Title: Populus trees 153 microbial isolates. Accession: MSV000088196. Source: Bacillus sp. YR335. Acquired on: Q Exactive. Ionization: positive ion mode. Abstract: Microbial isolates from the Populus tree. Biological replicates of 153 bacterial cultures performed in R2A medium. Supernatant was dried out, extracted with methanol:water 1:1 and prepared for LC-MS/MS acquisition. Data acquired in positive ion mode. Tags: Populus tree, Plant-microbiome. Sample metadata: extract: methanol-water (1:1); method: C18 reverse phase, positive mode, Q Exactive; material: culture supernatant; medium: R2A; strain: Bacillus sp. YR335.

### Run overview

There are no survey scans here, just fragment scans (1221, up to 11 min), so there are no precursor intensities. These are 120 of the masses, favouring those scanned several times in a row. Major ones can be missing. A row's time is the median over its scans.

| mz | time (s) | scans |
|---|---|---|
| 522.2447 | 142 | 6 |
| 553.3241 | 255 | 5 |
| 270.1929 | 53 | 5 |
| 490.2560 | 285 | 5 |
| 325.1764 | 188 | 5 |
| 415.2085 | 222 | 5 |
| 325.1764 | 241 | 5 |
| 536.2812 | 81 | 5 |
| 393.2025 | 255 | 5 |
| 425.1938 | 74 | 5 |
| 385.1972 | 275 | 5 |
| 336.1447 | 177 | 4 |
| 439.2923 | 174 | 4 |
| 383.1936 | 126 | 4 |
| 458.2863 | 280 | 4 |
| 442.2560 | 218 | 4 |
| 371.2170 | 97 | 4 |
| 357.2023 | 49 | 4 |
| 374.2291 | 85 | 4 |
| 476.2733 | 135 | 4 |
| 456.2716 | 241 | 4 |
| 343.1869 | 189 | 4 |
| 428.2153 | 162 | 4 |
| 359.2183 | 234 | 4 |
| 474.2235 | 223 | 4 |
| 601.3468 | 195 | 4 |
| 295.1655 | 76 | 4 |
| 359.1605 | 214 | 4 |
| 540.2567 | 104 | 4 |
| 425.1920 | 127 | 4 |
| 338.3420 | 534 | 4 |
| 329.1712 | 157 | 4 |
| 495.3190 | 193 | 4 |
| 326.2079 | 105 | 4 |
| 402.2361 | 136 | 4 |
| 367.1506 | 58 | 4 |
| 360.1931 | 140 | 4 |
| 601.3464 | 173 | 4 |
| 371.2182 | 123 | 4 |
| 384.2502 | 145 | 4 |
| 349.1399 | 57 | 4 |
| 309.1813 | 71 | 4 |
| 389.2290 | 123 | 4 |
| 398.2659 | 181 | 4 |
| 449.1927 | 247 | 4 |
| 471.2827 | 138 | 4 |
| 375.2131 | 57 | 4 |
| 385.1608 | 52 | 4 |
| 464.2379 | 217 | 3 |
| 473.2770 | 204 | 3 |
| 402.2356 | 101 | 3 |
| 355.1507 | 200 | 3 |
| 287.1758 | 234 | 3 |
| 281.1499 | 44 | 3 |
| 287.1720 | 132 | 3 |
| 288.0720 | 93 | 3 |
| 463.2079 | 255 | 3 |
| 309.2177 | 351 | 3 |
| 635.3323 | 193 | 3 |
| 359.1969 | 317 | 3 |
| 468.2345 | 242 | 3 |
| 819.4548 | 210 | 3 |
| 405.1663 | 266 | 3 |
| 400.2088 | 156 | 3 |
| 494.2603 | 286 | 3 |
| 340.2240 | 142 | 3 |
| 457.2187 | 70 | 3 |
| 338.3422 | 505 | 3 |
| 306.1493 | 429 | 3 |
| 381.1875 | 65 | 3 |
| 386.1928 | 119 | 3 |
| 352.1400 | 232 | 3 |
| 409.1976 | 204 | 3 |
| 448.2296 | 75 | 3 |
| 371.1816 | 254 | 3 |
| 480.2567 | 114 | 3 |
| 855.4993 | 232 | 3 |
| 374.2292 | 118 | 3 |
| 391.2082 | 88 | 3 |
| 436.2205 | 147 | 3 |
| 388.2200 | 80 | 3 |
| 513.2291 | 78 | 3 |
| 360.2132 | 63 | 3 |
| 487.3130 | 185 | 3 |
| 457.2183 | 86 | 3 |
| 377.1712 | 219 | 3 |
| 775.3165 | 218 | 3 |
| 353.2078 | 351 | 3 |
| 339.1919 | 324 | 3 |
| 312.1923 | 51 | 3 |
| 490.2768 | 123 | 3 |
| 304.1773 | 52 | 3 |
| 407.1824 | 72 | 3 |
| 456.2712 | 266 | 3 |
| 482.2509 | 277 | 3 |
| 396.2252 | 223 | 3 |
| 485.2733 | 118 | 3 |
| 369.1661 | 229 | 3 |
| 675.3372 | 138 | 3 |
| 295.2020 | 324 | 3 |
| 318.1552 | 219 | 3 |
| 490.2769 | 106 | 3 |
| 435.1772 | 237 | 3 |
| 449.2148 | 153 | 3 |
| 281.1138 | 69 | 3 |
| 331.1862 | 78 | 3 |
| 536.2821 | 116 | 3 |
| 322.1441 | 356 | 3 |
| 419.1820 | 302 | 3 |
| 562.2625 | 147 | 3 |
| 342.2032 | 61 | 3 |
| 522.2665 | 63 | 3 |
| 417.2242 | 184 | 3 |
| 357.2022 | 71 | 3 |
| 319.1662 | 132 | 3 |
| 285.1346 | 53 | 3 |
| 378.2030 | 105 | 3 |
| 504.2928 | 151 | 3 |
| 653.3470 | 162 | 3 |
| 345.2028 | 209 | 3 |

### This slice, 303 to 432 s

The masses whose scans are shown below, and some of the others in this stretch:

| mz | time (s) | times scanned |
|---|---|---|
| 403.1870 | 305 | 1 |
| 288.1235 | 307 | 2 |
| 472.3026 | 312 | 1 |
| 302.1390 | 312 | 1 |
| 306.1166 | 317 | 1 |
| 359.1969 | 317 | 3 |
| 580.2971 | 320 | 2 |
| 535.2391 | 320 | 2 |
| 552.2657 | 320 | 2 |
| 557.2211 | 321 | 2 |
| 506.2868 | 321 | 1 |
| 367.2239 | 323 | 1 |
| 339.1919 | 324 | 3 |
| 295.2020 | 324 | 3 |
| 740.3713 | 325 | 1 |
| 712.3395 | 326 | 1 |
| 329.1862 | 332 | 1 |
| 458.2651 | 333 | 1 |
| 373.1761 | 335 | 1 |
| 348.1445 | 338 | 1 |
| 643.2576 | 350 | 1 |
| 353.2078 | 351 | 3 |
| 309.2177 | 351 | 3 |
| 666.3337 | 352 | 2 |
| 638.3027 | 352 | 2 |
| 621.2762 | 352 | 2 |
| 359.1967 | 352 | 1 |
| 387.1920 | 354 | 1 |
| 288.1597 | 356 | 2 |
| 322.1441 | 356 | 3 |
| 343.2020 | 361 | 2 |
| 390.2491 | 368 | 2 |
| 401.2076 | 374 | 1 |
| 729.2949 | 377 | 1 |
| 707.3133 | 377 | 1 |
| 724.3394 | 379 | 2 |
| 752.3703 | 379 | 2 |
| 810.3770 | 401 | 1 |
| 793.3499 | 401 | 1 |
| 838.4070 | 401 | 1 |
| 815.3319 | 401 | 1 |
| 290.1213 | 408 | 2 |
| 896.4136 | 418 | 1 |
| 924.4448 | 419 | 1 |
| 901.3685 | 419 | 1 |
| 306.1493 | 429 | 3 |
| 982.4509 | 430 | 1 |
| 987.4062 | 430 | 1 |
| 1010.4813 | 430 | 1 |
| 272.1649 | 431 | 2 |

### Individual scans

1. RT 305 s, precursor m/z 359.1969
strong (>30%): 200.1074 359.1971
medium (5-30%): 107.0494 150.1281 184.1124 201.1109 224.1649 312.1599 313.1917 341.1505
Ion formula C20H27N2O4+; adduct and structure open. Likely class: Carboxylic acids and derivatives.
Fragment ions:
- m/z 359.1971 C20H27N2O4+ (precursor)
- m/z 313.1917 C19H25N2O2+
- m/z 312.1599 C19H22NO3+
- m/z 224.1649 C13H22NO2+
- m/z 200.1074 C13H14NO+
- m/z 184.1124 C13H14N+
- m/z 150.1281 C10H16N+
- m/z 107.0494 C7H7O+

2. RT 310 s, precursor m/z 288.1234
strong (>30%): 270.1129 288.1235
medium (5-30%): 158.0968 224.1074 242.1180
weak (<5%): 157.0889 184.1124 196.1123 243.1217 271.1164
C16H18NO4+; most likely C16H17NO4 as [M+H]+. No structure assigned. Likely class: Carboxylic acids and derivatives.
Fragment ions:
- m/z 288.1235 C16H18NO4+ (precursor)
- m/z 270.1129 C16H16NO3+
- m/z 242.1180 C15H16NO2+
- m/z 224.1074 C15H14NO+
- m/z 196.1123 C14H14N+
- m/z 158.0968 C11H12N+
- m/z 157.0889 C11H11N+•
Chance of each structure for C16H17NO4 [M+H]+:
- CN(c1ccc2ccccc2c1)C(CCC(=O)O)C(=O)O (in silico) (0.11)
- O=C(O)CCC1(C(=O)O)CCn2c(cc3ccccc32)C1 (0.05)
- other (0.84)

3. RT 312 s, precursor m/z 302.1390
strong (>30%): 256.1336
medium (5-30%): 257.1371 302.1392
C17H20NO4+; most likely C17H19NO4 as [M+H]+. No structure assigned.
Fragment ions:
- m/z 302.1392 C17H20NO4+ (precursor)
- m/z 256.1336 C16H18NO2+
Chance of each structure for C17H19NO4 [M+H]+:
- O=C(O)C(Cc1ccccc1)N1C(=O)C2CCCCC2C1=O (0.06)
- CC1=C(CC(=O)O)C(c2ccccc2)C(CC(=O)O)=C(C)N1 (0.05)
- other (0.89)

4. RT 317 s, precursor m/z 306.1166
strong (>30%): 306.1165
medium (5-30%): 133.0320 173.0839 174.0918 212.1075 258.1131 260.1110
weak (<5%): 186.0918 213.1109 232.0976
C16H20NO3S+; most likely C16H19NO3S as [M+H]+. No structure assigned. Likely class: Carboxylic acids and derivatives.
Fragment ions:
- m/z 306.1165 C16H20NO3S+ (precursor)
- m/z 260.1110 C15H18NOS+
- m/z 258.1131 C15H16NO3+
- m/z 232.0976 C13H14NO3+
- m/z 212.1075 C14H14NO+
- m/z 186.0918 C12H12NO+
- m/z 174.0918 C11H12NO+
- m/z 173.0839 C11H11NO+•
- m/z 133.0320 C5H9O2S+

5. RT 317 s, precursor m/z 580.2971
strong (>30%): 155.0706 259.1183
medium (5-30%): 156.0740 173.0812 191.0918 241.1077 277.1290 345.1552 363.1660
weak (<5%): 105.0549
C26H46NO13+; most likely C26H42O13 as [M+NH4]+. No structure assigned. Likely class: Carboxylic acids and derivatives.
Fragment ions:
- m/z 363.1660 C16H27O9+
- m/z 345.1552 C16H25O8+
- m/z 277.1290 C12H21O7+
- m/z 259.1183 C12H19O6+
- m/z 241.1077 C12H17O5+
- m/z 191.0918 C8H15O5+
- m/z 173.0812 C8H13O4+
- m/z 155.0706 C8H11O3+
Chance of each structure for C26H42O13 [M+NH4]+:
- CCOC(=O)CC(C)OC(=O)CC(C)OC(=O)CC(C)OC(=O)CC(C)OC(=O)CC(C)OC(=O)CC(C)O (in silico) (0.13)
- other (0.87)

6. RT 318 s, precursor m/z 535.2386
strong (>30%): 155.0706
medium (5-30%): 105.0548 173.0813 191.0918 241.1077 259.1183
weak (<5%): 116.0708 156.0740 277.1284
Likely CC(O)CC(=O)OC(C)CC(=O)OC(C)CC(=O)OC(C)CC(=O)OC(C)CC(=O)OC(C)CC(=O)O (C24H38O13, [M+H]+). Likely class: Carboxylic acids and derivatives.
Fragment ions:
- m/z 259.1183 C12H19O6+
- m/z 241.1077 C12H17O5+
- m/z 191.0918 C8H15O5+
- m/z 173.0813 C8H13O4+
- m/z 155.0706 C8H11O3+
- m/z 105.0548 C4H9O3+
Chance of each structure for C24H38O13 [M+H]+:
- CC(O)CC(=O)OC(C)CC(=O)OC(C)CC(=O)OC(C)CC(=O)OC(C)CC(=O)OC(C)CC(=O)O (0.70)
- other (0.30)

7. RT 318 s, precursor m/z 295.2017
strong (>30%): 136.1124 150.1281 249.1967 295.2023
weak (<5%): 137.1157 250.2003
Ion formula C16H27N2O3+; adduct and structure open.
Fragment ions:
- m/z 295.2023 C16H27N2O3+ (precursor)
- m/z 249.1967 C15H25N2O+
- m/z 150.1281 C10H16N+
- m/z 136.1124 C9H14N+

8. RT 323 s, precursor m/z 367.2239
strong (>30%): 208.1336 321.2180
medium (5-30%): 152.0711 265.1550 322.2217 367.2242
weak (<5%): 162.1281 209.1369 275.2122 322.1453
C19H31N2O5+; most likely C19H30N2O5 as [M+H]+. No structure assigned. Likely class: Carboxylic acids and derivatives.
Fragment ions:
- m/z 367.2242 C19H31N2O5+ (precursor)
- m/z 321.2180 C18H29N2O3+
- m/z 265.1550 C14H21N2O3+
- m/z 208.1336 C12H18NO2+
- m/z 152.0711 C8H10NO2+

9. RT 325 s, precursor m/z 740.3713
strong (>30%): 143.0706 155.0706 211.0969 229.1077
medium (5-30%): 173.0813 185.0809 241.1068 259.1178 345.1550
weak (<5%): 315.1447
Fragments with one fitting formula: 173.0813 C8H13O4+, 155.0706 C8H11O3+, 143.0706 C7H11O3+. Formula: undetermined. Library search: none.

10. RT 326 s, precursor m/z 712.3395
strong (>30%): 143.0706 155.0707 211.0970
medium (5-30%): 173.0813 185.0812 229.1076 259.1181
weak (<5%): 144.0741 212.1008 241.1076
Fragments with one fitting formula: 155.0707 C8H11O3+, 143.0706 C7H11O3+. Formula: undetermined. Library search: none.

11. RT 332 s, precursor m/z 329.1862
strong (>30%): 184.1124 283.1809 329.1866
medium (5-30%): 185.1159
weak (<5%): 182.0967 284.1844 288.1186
Ion formula C19H25N2O3+; adduct and structure open.
Fragment ions:
- m/z 329.1866 C19H25N2O3+ (precursor)
- m/z 283.1809 C18H23N2O+
- m/z 184.1124 C13H14N+

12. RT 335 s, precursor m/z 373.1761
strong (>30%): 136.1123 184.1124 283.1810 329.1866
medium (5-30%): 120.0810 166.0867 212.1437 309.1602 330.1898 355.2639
C20H25N2O5+; most likely C20H24N2O5 as [M+H]+. No structure assigned. Likely class: Carboxylic acids and derivatives.
Fragment ions:
- m/z 329.1866 C19H25N2O3+
- m/z 309.1602 C19H21N2O2+
- m/z 283.1810 C18H23N2O+
- m/z 212.1437 C15H18N+
- m/z 184.1124 C13H14N+
- m/z 166.0867 C9H12NO2+
- m/z 136.1123 C9H14N+

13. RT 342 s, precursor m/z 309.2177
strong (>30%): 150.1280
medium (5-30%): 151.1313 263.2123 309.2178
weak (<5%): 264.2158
Ion formula C17H29N2O3+; adduct and structure open. Likely class: Carboxylic acids and derivatives.
Fragment ions:
- m/z 309.2178 C17H29N2O3+ (precursor)
- m/z 263.2123 C16H27N2O+
- m/z 150.1280 C10H16N+

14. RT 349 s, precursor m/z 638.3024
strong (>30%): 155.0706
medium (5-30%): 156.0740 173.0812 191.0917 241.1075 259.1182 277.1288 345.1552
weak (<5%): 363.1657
Likely CC(O)CC(=O)OC(C)CC(=O)OC(C)CC(=O)OC(C)CC(=O)OC(C)CC(=O)OC(C)CC(=O)OC(C)CC(=O)O (C28H44O15, [M+NH4]+). Likely class: Carboxylic acids and derivatives.
Fragment ions:
- m/z 363.1657 C16H27O9+
- m/z 345.1552 C16H25O8+
- m/z 277.1288 C12H21O7+
- m/z 259.1182 C12H19O6+
- m/z 241.1075 C12H17O5+
- m/z 191.0917 C8H15O5+
- m/z 173.0812 C8H13O4+
- m/z 155.0706 C8H11O3+
Chance of each structure for C28H44O15 [M+NH4]+:
- CC(O)CC(=O)OC(C)CC(=O)OC(C)CC(=O)OC(C)CC(=O)OC(C)CC(=O)OC(C)CC(=O)OC(C)CC(=O)O (0.74)
- other (0.26)

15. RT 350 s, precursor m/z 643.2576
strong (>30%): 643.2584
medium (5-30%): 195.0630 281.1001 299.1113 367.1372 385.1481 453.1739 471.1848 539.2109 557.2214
Appears at about the same time as scan 14, and together they fit one molecule, C28H44O15, as [M+NH4]+ there and [M+Na]+ here. Likely CC(O)CC(=O)OC(C)CC(=O)OC(C)CC(=O)OC(C)CC(=O)OC(C)CC(=O)OC(C)CC(=O)OC(C)CC(=O)O (C28H44O15, [M+Na]+). Likely class: Carboxylic acids and derivatives.
Fragment ions:
- m/z 643.2584 C28H44NaO15+ (precursor)
- m/z 453.1739 C20H30NaO10+
- m/z 367.1372 C16H24NaO8+
- m/z 299.1113 C12H20NaO7+
- m/z 281.1001 C12H18NaO6+
- m/z 195.0630 C8H12NaO4+
Chance of each structure for C28H44O15 [M+Na]+:
- CC(O)CC(=O)OC(C)CC(=O)OC(C)CC(=O)OC(C)CC(=O)OC(C)CC(=O)OC(C)CC(=O)OC(C)CC(=O)O (0.79)
- other (0.21)

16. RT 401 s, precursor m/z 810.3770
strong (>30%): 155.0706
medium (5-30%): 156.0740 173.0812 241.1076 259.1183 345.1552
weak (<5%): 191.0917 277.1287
Likely CC(O)CC(=O)OC(C)CC(=O)OC(C)CC(=O)OC(C)CC(=O)OC(C)CC(=O)OC(C)CC(=O)OC(C)CC(=O)OC(C)CC(=O)OC(C)CC(=O)O (C36H56O19, [M+NH4]+). Likely class: Carboxylic acids and derivatives.
Fragment ions:
- m/z 345.1552 C16H25O8+
- m/z 259.1183 C12H19O6+
- m/z 241.1076 C12H17O5+
- m/z 173.0812 C8H13O4+
- m/z 155.0706 C8H11O3+
Chance of each structure for C36H56O19 [M+NH4]+:
- CC(O)CC(=O)OC(C)CC(=O)OC(C)CC(=O)OC(C)CC(=O)OC(C)CC(=O)OC(C)CC(=O)OC(C)CC(=O)OC(C)CC(=O)OC(C)CC(=O)O (0.75)
- other (0.25)

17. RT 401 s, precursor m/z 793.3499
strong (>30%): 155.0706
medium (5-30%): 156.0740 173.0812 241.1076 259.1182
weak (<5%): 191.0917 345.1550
Comes out with scan 16, and together they fit one molecule, C36H56O19, as [M+NH4]+ there and [M+H]+ here. [M+H]+ of C36H56O19; best candidate, uncertain: CC(O)CC(=O)OC(C)CC(=O)OC(C)CC(=O)OC(C)CC(=O)OC(C)CC(=O)OC(C)CC(=O)OC(C)CC(=O)OC(C)CC(=O)OC(C)CC(=O)O. Likely class: Carboxylic acids and derivatives.
Fragment ions:
- m/z 345.1550 C16H25O8+
- m/z 259.1182 C12H19O6+
- m/z 241.1076 C12H17O5+
- m/z 173.0812 C8H13O4+
- m/z 155.0706 C8H11O3+
Chance of each structure for C36H56O19 [M+H]+:
- CC(O)CC(=O)OC(C)CC(=O)OC(C)CC(=O)OC(C)CC(=O)OC(C)CC(=O)OC(C)CC(=O)OC(C)CC(=O)OC(C)CC(=O)OC(C)CC(=O)O (0.67)
- other (0.33)

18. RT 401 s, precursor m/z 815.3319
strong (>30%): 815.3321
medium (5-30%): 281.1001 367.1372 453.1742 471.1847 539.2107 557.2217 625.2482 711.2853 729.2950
Appears at about the same time as scan 16, and together they fit one molecule, C36H56O19, as [M+NH4]+ there and [M+Na]+ here. Likely CC(O)CC(=O)OC(C)CC(=O)OC(C)CC(=O)OC(C)CC(=O)OC(C)CC(=O)OC(C)CC(=O)OC(C)CC(=O)OC(C)CC(=O)OC(C)CC(=O)O (C36H56O19, [M+Na]+). Likely class: Carboxylic acids and derivatives.
Fragment ions:
- m/z 815.3321 C36H56NaO19+ (precursor)
- m/z 367.1372 C16H24NaO8+
- m/z 281.1001 C12H18NaO6+
Chance of each structure for C36H56O19 [M+Na]+:
- CC(O)CC(=O)OC(C)CC(=O)OC(C)CC(=O)OC(C)CC(=O)OC(C)CC(=O)OC(C)CC(=O)OC(C)CC(=O)OC(C)CC(=O)OC(C)CC(=O)O (0.77)
- other (0.23)

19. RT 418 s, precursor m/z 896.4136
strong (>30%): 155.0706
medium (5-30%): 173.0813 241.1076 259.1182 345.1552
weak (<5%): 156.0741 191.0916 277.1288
Likely CC(O)CC(=O)OC(C)CC(=O)OC(C)CC(=O)OC(C)CC(=O)OC(C)CC(=O)OC(C)CC(=O)OC(C)CC(=O)OC(C)CC(=O)OC(C)CC(=O)OC(C)CC(=O)O (C40H62O21, [M+NH4]+). Likely class: Carboxylic acids and derivatives.
Fragment ions:
- m/z 345.1552 C16H25O8+
- m/z 259.1182 C12H19O6+
- m/z 241.1076 C12H17O5+
- m/z 173.0813 C8H13O4+
- m/z 155.0706 C8H11O3+
Chance of each structure for C40H62O21 [M+NH4]+:
- CC(O)CC(=O)OC(C)CC(=O)OC(C)CC(=O)OC(C)CC(=O)OC(C)CC(=O)OC(C)CC(=O)OC(C)CC(=O)OC(C)CC(=O)OC(C)CC(=O)OC(C)CC(=O)O (0.72)
- other (0.28)

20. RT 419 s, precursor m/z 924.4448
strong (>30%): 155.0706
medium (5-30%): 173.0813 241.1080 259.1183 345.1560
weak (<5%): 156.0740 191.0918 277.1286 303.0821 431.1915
Best ion formula, uncertain: C42H70NO21+.
Fragment ions:
- m/z 345.1560 C16H25O8+
- m/z 259.1183 C12H19O6+
- m/z 241.1080 C12H17O5+
- m/z 173.0813 C8H13O4+
- m/z 155.0706 C8H11O3+

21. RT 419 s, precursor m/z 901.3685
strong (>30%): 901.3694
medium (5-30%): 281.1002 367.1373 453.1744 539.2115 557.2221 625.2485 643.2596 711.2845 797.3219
Elutes with scan 19, and the two masses fit one molecule, C40H62O21, as [M+NH4]+ there and [M+Na]+ here. Likely CC(O)CC(=O)OC(C)CC(=O)OC(C)CC(=O)OC(C)CC(=O)OC(C)CC(=O)OC(C)CC(=O)OC(C)CC(=O)OC(C)CC(=O)OC(C)CC(=O)OC(C)CC(=O)O (C40H62O21, [M+Na]+). Likely class: Carboxylic acids and derivatives.
Fragment ions:
- m/z 901.3694 C40H62NaO21+ (precursor)
- m/z 367.1373 C16H24NaO8+
- m/z 281.1002 C12H18NaO6+
Chance of each structure for C40H62O21 [M+Na]+:
- CC(O)CC(=O)OC(C)CC(=O)OC(C)CC(=O)OC(C)CC(=O)OC(C)CC(=O)OC(C)CC(=O)OC(C)CC(=O)OC(C)CC(=O)OC(C)CC(=O)OC(C)CC(=O)O (0.75)
- other (0.25)

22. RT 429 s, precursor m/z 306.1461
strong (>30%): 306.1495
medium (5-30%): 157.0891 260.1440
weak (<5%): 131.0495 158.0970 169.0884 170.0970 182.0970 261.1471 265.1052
Fragments with one fitting formula: 170.0970 C12H12N+, 158.0970 C11H12N+. Formula: undetermined. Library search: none.

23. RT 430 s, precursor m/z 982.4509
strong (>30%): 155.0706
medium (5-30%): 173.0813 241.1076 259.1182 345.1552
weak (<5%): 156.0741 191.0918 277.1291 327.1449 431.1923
C44H72NO23+; most likely C44H68O23 as [M+NH4]+. No structure assigned.
Fragment ions:
- m/z 345.1552 C16H25O8+
- m/z 259.1182 C12H19O6+
- m/z 241.1076 C12H17O5+
- m/z 173.0813 C8H13O4+
- m/z 155.0706 C8H11O3+
Chance of each structure for C44H68O23 [M+NH4]+:
- CC(O)CC(=O)OC(C)CC(=O)OC(C)CC(=O)OC(C)CC(=O)OC(C)CC(=O)OC(C)CC(=O)OC(C)CC(=O)OC(C)CC(=O)OC(C)CC(=O)OC(C)CC(=O)OC(C)CC(=O)O (in silico) (0.20)
- other (0.80)

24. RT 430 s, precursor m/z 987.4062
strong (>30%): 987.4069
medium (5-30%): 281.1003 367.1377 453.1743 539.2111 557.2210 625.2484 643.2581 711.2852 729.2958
Comes out with scan 23, and together they fit one molecule, C44H68O23, as [M+NH4]+ there and [M+Na]+ here. That would make the ion C44H68NaO23+.
Fragment ions:
- m/z 987.4069 C44H68NaO23+ (precursor)
- m/z 557.2210 C24H38NaO13+
- m/z 281.1003 C12H18NaO6+
Chance of each structure for C44H68O23 [M+Na]+:
- CC(O)CC(=O)OC(C)CC(=O)OC(C)CC(=O)OC(C)CC(=O)OC(C)CC(=O)OC(C)CC(=O)OC(C)CC(=O)OC(C)CC(=O)OC(C)CC(=O)OC(C)CC(=O)OC(C)CC(=O)O (in silico) (0.20)
- other (0.80)

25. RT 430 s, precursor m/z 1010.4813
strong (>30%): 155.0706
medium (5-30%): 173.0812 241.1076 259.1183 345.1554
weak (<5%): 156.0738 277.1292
Fragments with one fitting formula: 173.0812 C8H13O4+, 155.0706 C8H11O3+. Formula: undetermined. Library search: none.

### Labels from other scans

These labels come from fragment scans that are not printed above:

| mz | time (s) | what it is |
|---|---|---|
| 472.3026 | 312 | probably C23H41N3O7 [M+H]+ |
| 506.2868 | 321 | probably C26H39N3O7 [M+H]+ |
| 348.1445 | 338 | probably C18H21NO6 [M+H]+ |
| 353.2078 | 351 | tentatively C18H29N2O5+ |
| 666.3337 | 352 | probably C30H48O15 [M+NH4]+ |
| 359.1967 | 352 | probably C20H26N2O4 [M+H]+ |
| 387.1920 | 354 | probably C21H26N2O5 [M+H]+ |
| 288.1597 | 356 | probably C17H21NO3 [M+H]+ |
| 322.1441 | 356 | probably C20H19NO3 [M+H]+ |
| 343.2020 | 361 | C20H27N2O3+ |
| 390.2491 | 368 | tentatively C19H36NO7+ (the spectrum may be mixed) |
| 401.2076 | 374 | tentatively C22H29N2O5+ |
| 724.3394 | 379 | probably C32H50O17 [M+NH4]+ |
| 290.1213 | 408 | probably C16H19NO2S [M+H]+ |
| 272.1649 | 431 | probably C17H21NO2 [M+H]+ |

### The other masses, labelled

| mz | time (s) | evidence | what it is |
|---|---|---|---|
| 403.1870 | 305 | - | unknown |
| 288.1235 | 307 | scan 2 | probably C16H17NO4 [M+H]+ |
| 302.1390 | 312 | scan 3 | probably C17H19NO4 [M+H]+ |
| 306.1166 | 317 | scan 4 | probably C16H19NO3S [M+H]+ |
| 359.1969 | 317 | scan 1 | C20H27N2O4+ |
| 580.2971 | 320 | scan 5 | probably C26H42O13 [M+NH4]+ |
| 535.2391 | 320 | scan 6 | likely CC(O)CC(=O)OC(C)CC(=O)OC(C)CC(=O)OC(C)CC(=O)OC(C)CC(=O)OC(C)CC(=O)O, C24H38O13 [M+H]+, usually a lab contaminant |
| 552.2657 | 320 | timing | probably [M+NH4]+ of the molecule that gives 535.2391 (C24H38O13), usually a lab contaminant |
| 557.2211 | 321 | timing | probably [M+Na]+ of the molecule that gives 535.2391 (C24H38O13), usually a lab contaminant |
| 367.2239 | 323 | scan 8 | probably C19H30N2O5 [M+H]+ |
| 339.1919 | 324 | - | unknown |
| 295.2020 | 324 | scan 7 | C16H27N2O3+ |
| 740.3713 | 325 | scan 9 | unknown |
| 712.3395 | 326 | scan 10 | unknown |
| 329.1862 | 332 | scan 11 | C19H25N2O3+ |
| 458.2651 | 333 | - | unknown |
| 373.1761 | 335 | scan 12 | probably C20H24N2O5 [M+H]+ |
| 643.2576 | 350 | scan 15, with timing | probably [M+Na]+ of the molecule that gives 638.3027 (C28H44O15), usually a lab contaminant |
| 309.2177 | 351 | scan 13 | C17H29N2O3+ |
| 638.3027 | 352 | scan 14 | likely CC(O)CC(=O)OC(C)CC(=O)OC(C)CC(=O)OC(C)CC(=O)OC(C)CC(=O)OC(C)CC(=O)OC(C)CC(=O)O, C28H44O15 [M+NH4]+, usually a lab contaminant |
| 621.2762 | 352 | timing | probably [M+H]+ of the molecule that gives 638.3027 (C28H44O15), usually a lab contaminant |
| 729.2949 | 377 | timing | probably [M+Na]+ of the molecule that gives 724.3394 (C32H50O17) |
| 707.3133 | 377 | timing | probably [M+H]+ of the molecule that gives 724.3394 (C32H50O17) |
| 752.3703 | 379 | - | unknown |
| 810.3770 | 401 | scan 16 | likely CC(O)CC(=O)OC(C)CC(=O)OC(C)CC(=O)OC(C)CC(=O)OC(C)CC(=O)OC(C)CC(=O)OC(C)CC(=O)OC(C)CC(=O)OC(C)CC(=O)O, C36H56O19 [M+NH4]+, usually a lab contaminant |
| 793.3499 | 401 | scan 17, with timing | probably [M+H]+ of the molecule that gives 810.3770 (C36H56O19), usually a lab contaminant |
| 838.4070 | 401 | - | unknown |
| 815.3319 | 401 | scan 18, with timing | probably [M+Na]+ of the molecule that gives 810.3770 (C36H56O19), usually a lab contaminant |
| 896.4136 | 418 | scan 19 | likely CC(O)CC(=O)OC(C)CC(=O)OC(C)CC(=O)OC(C)CC(=O)OC(C)CC(=O)OC(C)CC(=O)OC(C)CC(=O)OC(C)CC(=O)OC(C)CC(=O)OC(C)CC(=O)O, C40H62O21 [M+NH4]+ |
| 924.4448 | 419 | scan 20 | tentatively C42H70NO21+ |
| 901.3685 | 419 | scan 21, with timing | probably [M+Na]+ of the molecule that gives 896.4136 (C40H62O21) |
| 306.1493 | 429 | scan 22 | unknown |
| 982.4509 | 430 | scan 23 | probably C44H68O23 [M+NH4]+ |
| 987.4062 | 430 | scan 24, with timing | probably [M+Na]+ of the molecule that gives 982.4509 (C44H68O23) |
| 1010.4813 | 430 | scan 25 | unknown |

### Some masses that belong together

- At 320 s, 3 masses probably come from one molecule, likely CC(O)CC(=O)OC(C)CC(=O)OC(C)CC(=O)OC(C)CC(=O)OC(C)CC(=O)OC(C)CC(=O)O (C24H38O13), usually a lab contaminant: 535.2391 [M+H]+, 557.2211 [M+Na]+ and 552.2657 [M+NH4]+.
- At 352 s, 3 masses probably come from one molecule, likely CC(O)CC(=O)OC(C)CC(=O)OC(C)CC(=O)OC(C)CC(=O)OC(C)CC(=O)OC(C)CC(=O)OC(C)CC(=O)O (C28H44O15), usually a lab contaminant: 638.3027 [M+NH4]+, 621.2762 [M+H]+ and 643.2576 [M+Na]+.
- At 379 s, 3 masses probably come from one molecule, C32H50O17: 724.3394 [M+NH4]+, 707.3133 [M+H]+ and 729.2949 [M+Na]+.
- At 401 s, 3 masses probably come from one molecule, likely CC(O)CC(=O)OC(C)CC(=O)OC(C)CC(=O)OC(C)CC(=O)OC(C)CC(=O)OC(C)CC(=O)OC(C)CC(=O)OC(C)CC(=O)OC(C)CC(=O)O (C36H56O19), usually a lab contaminant: 810.3770 [M+NH4]+, 793.3499 [M+H]+ and 815.3319 [M+Na]+.
- At 418 s, 2 masses probably come from one molecule, likely CC(O)CC(=O)OC(C)CC(=O)OC(C)CC(=O)OC(C)CC(=O)OC(C)CC(=O)OC(C)CC(=O)OC(C)CC(=O)OC(C)CC(=O)OC(C)CC(=O)OC(C)CC(=O)O (C40H62O21): 896.4136 [M+NH4]+ and 901.3685 [M+Na]+.
- At 430 s, 2 masses probably come from one molecule, C44H68O23: 982.4509 [M+NH4]+ and 987.4062 [M+Na]+.